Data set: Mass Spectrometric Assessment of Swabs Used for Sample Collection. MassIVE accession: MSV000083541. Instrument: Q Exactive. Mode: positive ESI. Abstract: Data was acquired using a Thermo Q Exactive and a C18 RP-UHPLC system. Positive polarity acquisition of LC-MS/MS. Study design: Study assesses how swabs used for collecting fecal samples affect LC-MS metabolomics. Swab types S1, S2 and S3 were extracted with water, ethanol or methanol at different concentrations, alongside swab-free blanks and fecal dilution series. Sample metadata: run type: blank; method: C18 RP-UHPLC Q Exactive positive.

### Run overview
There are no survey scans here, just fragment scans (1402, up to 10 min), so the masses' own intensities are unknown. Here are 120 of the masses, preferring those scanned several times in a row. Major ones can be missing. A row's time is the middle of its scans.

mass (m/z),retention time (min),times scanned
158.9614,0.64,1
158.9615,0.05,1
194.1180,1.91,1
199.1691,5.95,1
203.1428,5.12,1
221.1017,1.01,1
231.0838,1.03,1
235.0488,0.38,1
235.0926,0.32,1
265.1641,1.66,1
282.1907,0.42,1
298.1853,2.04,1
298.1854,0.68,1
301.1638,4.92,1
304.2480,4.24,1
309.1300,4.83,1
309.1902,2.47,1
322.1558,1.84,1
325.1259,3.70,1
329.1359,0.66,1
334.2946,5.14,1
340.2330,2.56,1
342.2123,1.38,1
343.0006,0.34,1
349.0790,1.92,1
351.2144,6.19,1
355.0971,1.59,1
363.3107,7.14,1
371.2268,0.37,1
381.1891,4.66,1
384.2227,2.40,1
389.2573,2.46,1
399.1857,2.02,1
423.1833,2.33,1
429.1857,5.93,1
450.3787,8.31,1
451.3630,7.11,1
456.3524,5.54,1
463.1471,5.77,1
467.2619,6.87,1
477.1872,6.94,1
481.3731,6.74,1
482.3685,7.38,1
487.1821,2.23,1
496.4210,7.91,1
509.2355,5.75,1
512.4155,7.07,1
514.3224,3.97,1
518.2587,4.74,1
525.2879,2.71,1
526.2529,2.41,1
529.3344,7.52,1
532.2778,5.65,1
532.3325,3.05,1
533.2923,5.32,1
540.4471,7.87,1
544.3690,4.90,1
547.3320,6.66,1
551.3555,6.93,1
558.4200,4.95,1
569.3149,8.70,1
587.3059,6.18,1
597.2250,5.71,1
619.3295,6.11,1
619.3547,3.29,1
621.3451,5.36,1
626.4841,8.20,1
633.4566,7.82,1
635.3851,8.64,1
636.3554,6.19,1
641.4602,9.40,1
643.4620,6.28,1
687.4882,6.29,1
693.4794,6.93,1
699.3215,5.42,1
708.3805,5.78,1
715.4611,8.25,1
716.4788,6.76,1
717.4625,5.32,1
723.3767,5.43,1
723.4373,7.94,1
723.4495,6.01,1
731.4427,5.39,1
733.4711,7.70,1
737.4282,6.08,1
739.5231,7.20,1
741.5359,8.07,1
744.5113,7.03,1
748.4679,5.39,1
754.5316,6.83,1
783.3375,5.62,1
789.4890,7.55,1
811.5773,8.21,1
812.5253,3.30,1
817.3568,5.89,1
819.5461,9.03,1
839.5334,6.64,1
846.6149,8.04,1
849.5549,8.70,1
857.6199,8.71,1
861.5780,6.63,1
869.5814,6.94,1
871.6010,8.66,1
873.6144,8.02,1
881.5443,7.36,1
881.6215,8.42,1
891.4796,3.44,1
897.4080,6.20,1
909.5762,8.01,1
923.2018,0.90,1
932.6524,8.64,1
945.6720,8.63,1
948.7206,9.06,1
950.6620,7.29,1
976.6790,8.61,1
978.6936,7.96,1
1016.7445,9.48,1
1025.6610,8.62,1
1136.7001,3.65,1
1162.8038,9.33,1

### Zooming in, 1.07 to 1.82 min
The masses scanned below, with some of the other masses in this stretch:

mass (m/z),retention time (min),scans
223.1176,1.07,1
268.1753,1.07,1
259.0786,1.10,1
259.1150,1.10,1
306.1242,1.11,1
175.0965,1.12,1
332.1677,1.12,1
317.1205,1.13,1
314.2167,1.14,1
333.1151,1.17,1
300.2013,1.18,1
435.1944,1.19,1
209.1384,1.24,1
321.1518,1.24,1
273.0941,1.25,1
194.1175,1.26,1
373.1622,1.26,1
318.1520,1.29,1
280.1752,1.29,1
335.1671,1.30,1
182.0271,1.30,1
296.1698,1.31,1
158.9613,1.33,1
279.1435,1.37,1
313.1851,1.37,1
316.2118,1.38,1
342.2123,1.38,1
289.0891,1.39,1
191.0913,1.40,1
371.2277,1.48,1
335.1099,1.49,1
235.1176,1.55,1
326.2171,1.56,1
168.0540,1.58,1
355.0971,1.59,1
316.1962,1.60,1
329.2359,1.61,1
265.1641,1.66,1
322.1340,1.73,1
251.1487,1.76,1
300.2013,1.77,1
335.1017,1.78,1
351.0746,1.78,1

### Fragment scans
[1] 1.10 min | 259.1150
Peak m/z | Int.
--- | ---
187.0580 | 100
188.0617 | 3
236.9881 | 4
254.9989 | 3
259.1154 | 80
Tentative composition C10H20NaO6+. Another ion of the same compound would help confirm this.
Fragment ions:
- 187.0580 C6H12NaO5+ (C4H8O lost)
- 259.1154 C10H20NaO6+ precursor

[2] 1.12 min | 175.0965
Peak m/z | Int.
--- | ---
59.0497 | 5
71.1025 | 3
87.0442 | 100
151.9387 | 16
Ion C8H15O4+, likely [M+H]+ of C8H14O4; structure open.
Fragment ions:
- 59.0497 C3H7O+
- 87.0442 C4H7O2+ (C4H8O2 lost)

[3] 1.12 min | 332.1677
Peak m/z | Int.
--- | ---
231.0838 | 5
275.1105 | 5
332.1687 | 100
Ion C13H27NNaO7+, likely [M+Na]+ of C13H27NO7; structure open. Another ion of the same compound would help confirm this.
Fragment ions:
- 231.0838 C8H16NaO6+
- 275.1105 C10H20NaO7+ (C3H7N lost)
- 332.1687 C13H27NNaO7+ precursor

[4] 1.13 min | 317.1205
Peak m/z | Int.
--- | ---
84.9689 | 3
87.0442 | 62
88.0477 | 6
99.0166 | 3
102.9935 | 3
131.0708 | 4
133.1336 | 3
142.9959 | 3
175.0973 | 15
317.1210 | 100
Tentative composition C12H22NaO8+. Another ion of the same compound would help confirm this.
Fragment ions:
- 87.0442 C4H7O2+
- 131.0708 C6H11O3+
- 142.9959 C3H4NaO5+
- 175.0973 C8H15O4+
- 317.1210 C12H22NaO8+ precursor

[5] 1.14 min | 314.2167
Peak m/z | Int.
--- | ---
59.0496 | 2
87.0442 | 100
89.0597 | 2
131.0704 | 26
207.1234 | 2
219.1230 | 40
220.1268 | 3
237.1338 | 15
Tentative composition C13H32NO7+. This spectrum alone may not be enough to confirm it.
Fragment ions:
- 87.0442 C4H7O2+
- 131.0704 C6H11O3+
- 219.1230 C10H19O5+
- 237.1338 C10H21O6+
Chance of each structure for C13H28O7 [M+NH4]+:
- 0.18 hexaethylene glycol monomethyl ether, COCCOCCOCCOCCOCCOCCO
- 0.04 OCCCOCCOCCOCCOCCOCCO
- 0.78 none of these

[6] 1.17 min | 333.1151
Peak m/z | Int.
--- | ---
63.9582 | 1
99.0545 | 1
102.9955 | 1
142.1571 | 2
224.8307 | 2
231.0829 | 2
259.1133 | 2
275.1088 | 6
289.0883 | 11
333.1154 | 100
Tentative composition C12H22NaO9+. This scan alone may not settle the call.

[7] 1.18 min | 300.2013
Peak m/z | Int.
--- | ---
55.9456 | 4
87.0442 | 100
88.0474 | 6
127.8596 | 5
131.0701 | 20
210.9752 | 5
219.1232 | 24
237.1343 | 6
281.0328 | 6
[M+NH4]+ of C12H26O7; a weak lead is Hexaethylene glycol, OCCOCCOCCOCCOCCOCCO or something close to it.
Fragment ions:
- 87.0442 C4H7O2+
- 131.0701 C6H11O3+
- 219.1232 C10H19O5+
- 237.1343 C10H21O6+
Chance of each structure for C12H26O7 [M+NH4]+:
- 0.38 Hexaethylene glycol, OCCOCCOCCOCCOCCOCCO
- 0.62 none of these

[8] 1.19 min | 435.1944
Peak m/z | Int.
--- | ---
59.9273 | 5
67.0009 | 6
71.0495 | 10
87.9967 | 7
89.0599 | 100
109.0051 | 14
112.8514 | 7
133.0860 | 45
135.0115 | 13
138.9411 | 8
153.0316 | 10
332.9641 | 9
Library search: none. Formula: undetermined. Low-mass fragments fit 89.0599 C4H9O2+, 71.0495 C4H7O+.

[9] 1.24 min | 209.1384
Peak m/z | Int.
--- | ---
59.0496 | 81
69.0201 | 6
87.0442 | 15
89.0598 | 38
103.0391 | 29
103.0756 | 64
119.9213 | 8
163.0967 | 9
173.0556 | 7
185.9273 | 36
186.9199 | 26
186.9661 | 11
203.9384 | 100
Ion formula C9H21O5+; adduct and structure open. Class: Organooxygen compounds.
Fragment ions:
- 59.0496 C3H7O+
- 87.0442 C4H7O2+
- 89.0598 C4H9O2+
- 103.0391 C4H7O3+
- 103.0756 C5H11O2+
- 163.0967 C7H15O4+ (C2H6O lost)

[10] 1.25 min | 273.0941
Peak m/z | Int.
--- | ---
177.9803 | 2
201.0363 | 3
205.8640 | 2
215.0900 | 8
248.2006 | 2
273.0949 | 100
Tentative composition C10H18NaO7+. This scan alone may not settle the call.
Fragment ions:
- 201.0363 C6H10NaO6+ (C4H8O lost)
- 215.0900 C8H16NaO5+ (C2H2O2 lost)
- 273.0949 C10H18NaO7+ precursor

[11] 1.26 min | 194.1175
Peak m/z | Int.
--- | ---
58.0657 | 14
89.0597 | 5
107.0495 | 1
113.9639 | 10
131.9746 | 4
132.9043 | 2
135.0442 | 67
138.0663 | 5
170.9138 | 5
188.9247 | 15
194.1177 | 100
[M]+ of C11H16NO2; a weak lead is (4-carboxyphenyl)methyl-trimethylazanium, C[N+](C)(C)Cc1ccc(C(=O)O)cc1 or something close to it.
Fragment ions:
- 58.0657 C3H8N+
- 135.0442 C8H7O2+ (C3H9N lost)
- 194.1177 C11H16NO2+ precursor
Chance of each structure for C11H16NO2 [M]+:
- 0.50 (4-carboxyphenyl)methyl-trimethylazanium, C[N+](C)(C)Cc1ccc(C(=O)O)cc1
- 0.03 (3-carboxyphenyl)methyl-trimethylazanium, C[N+](C)(C)Cc1cccc(C(=O)O)c1
- 0.47 none of these

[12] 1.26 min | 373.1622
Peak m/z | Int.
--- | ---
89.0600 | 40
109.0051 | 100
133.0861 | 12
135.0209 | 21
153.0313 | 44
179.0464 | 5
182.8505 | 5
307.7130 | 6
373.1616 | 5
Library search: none. Tentative formulas, best first: C14H30O9P+, score 0.46; C19H26NaO6+, score 0.25. Low-mass fragments fit 89.0600 C4H9O2+.

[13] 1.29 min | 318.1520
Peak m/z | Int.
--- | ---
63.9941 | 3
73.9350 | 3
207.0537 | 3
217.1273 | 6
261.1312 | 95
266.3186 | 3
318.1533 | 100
Ion C12H25NNaO7+, likely [M+Na]+ of C12H25NO7; structure open. Another ion of the same compound would help confirm this.
Fragment ions:
- 261.1312 C10H22NaO6+ (C2H3NO lost)
- 318.1533 C12H25NNaO7+ precursor

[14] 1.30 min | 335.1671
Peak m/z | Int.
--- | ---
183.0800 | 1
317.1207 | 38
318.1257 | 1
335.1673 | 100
Ion formula C13H28NaO8+; adduct and structure open. Another ion of the same compound would help confirm this.

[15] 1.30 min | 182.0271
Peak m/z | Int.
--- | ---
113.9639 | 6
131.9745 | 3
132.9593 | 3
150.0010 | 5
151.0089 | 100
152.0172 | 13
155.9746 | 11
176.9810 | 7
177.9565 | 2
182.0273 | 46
Ion C8H8NO2S+, likely [M+H]+ of C8H7NO2S; structure open.
Fragment ions:
- 113.9639 C3NO2S+ (C5H8 lost)
- 150.0010 C7H4NOS+ (CH4O lost)
- 151.0089 C7H5NOS+•
- 152.0172 C7H6NOS+ (CH2O lost)
- 182.0273 C8H8NO2S+ precursor
Chance of each structure for C8H7NO2S [M+H]+:
- 0.34 2-methoxy-1,2-benzothiazol-3-one, COn1sc2ccccc2c1=O
- 0.12 3-methoxy-1,3-benzothiazol-2-one, COn1c(=O)sc2ccccc21
- 0.03 COOc1nc2ccccc2s1 (in silico)
- 0.51 none of these

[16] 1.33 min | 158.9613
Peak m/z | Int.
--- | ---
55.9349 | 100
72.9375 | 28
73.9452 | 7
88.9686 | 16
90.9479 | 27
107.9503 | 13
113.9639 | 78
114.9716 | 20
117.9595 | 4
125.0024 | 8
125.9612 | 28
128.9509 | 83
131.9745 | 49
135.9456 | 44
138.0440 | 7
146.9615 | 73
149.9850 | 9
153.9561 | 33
Likely salt cluster ion.

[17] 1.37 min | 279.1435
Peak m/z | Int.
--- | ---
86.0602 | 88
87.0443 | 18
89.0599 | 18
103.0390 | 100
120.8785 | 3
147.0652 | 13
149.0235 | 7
Tentative composition C12H23O7+.
Fragment ions:
- 87.0443 C4H7O2+
- 89.0599 C4H9O2+
- 103.0390 C4H7O3+
- 147.0652 C6H11O4+
- 149.0235 C8H5O3+
Chance of each structure for C12H22O7 [M+H]+:
- 0.43 1,4,7,10,13,16-hexaoxacyclooctadecan-2-one, O=C1COCCOCCOCCOCCOCCO1
- 0.57 none of these

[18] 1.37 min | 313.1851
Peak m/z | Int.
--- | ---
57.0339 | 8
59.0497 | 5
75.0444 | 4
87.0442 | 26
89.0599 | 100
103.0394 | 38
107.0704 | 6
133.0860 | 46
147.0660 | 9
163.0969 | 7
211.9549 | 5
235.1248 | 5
Ion C13H29O8+, likely [M+H]+ of C13H28O8; structure open.
Fragment ions:
- 57.0339 C3H5O+
- 59.0497 C3H7O+
- 75.0444 C3H7O2+
- 87.0442 C4H7O2+
- 89.0599 C4H9O2+
- 103.0394 C4H7O3+
- 107.0704 C4H11O3+
- 147.0660 C6H11O4+
- 163.0969 C7H15O4+

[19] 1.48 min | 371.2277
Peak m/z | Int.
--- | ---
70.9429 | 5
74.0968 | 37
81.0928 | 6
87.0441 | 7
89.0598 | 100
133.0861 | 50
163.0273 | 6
Likely Octaethylene glycol, OCCOCCOCCOCCOCCOCCOCCOCCO (C16H34O9, [M+H]+).
Fragment ions:
- 87.0441 C4H7O2+
- 89.0598 C4H9O2+
Chance of each structure for C16H34O9 [M+H]+:
- 0.75 Octaethylene glycol, OCCOCCOCCOCCOCCOCCOCCOCCO
- 0.25 none of these

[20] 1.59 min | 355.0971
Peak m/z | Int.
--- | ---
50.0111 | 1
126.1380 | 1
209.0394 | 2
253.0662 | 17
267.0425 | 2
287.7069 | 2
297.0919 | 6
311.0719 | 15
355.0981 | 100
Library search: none. Tentative formulas, best first: C20H16FO5+, score 0.58. If C20H16FO5+: fragments: 311.0719 C18H12FO4+, 297.0919 C18H14FO3+, 253.0662 C16H10FO2+. Losses from the precursor: C6H10O4 to 209.0394.

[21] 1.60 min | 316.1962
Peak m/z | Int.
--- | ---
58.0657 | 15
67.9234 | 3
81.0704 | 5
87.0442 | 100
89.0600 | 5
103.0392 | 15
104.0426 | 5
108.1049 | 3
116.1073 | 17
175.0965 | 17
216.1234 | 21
Tentative composition C12H30NO8+. Another ion of the same compound would help confirm this.
Fragment ions:
- 58.0657 C3H8N+
- 81.0704 C6H9+
- 87.0442 C4H7O2+
- 89.0600 C4H9O2+
- 103.0392 C4H7O3+
- 116.1073 C6H14NO+
- 216.1234 C10H18NO4+

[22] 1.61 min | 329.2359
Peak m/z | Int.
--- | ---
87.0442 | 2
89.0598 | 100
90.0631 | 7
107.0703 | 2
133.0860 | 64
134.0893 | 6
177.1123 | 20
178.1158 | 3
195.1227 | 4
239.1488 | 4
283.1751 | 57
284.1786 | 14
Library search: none. Formula: undetermined. Low-mass fragments fit 89.0598 C4H9O2+.

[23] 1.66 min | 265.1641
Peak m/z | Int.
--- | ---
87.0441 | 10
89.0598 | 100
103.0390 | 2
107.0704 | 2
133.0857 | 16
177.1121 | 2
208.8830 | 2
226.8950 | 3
Tentative composition C12H25O6+. Class: Organooxygen compounds.
Fragment ions:
- 87.0441 C4H7O2+
- 89.0598 C4H9O2+

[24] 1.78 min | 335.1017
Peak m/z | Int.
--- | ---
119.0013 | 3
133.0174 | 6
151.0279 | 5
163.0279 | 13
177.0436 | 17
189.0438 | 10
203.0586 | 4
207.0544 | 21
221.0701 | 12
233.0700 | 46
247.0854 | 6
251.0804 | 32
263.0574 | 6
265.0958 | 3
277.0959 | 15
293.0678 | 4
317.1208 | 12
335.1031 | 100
Likely metal adduct ion.

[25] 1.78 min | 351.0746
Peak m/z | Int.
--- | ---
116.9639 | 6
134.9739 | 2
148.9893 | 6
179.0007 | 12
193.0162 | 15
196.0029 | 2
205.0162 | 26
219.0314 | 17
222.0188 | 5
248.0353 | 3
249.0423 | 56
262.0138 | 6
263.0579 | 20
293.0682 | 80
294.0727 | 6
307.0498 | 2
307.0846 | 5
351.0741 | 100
Reads as iron adduct ion (FeC12H23O8+).

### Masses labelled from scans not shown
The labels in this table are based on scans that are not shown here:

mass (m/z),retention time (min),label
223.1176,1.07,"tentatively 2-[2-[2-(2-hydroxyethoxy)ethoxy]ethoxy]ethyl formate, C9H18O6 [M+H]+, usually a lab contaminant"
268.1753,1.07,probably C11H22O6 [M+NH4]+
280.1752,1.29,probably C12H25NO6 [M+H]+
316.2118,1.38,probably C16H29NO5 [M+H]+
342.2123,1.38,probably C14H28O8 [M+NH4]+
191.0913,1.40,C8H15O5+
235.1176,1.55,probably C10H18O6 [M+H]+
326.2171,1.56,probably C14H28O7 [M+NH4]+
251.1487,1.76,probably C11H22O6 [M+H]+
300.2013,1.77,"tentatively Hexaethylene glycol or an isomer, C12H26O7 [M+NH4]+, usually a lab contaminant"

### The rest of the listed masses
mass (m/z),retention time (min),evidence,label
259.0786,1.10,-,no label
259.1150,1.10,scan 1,tentatively C10H20NaO6+
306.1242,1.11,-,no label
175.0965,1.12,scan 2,probably C8H14O4 [M+H]+
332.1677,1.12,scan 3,probably C13H27NO7 [M+Na]+
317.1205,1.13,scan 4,tentatively C12H22NaO8+
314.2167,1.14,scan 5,tentatively C13H32NO7+
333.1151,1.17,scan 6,tentatively C12H22NaO9+
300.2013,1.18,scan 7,"tentatively Hexaethylene glycol or an isomer, C12H26O7 [M+NH4]+, usually a lab contaminant"
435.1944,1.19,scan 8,no label
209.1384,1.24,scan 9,C9H21O5+
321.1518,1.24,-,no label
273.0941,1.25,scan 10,tentatively C10H18NaO7+
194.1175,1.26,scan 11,"tentatively (4-carboxyphenyl)methyl-trimethylazanium or an isomer, C11H16NO2 [M]+, usually a lab contaminant"
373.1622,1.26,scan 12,no label
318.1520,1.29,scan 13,probably C12H25NO7 [M+Na]+
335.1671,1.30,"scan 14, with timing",probably [M+Na]+ of the molecule that gives 313.1851 (C13H28O8)
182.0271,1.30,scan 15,probably C8H7NO2S [M+H]+
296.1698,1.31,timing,probably [M+H]+ of the molecule that gives 318.1520 (C12H25NO7)
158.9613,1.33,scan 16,probably a salt cluster ion
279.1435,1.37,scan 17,tentatively C12H23O7+
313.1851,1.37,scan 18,probably C13H28O8 [M+H]+
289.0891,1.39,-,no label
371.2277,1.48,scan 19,"likely Octaethylene glycol, C16H34O9 [M+H]+, usually a lab contaminant"
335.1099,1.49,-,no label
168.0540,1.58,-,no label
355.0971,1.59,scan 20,no label
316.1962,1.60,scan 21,tentatively C12H30NO8+
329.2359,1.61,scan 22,no label
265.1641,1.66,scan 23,tentatively C12H25O6+
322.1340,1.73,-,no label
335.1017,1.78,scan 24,probably a metal adduct ion
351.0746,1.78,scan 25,probably an iron adduct ion

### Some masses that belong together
- At 1.29 min, 2 masses probably come from one molecule, C12H25NO7: 318.1520 [M+Na]+ and 296.1698 [M+H]+.
- At 1.37 min, 2 masses probably come from one molecule, C13H28O8: 313.1851 [M+H]+ and 335.1671 [M+Na]+.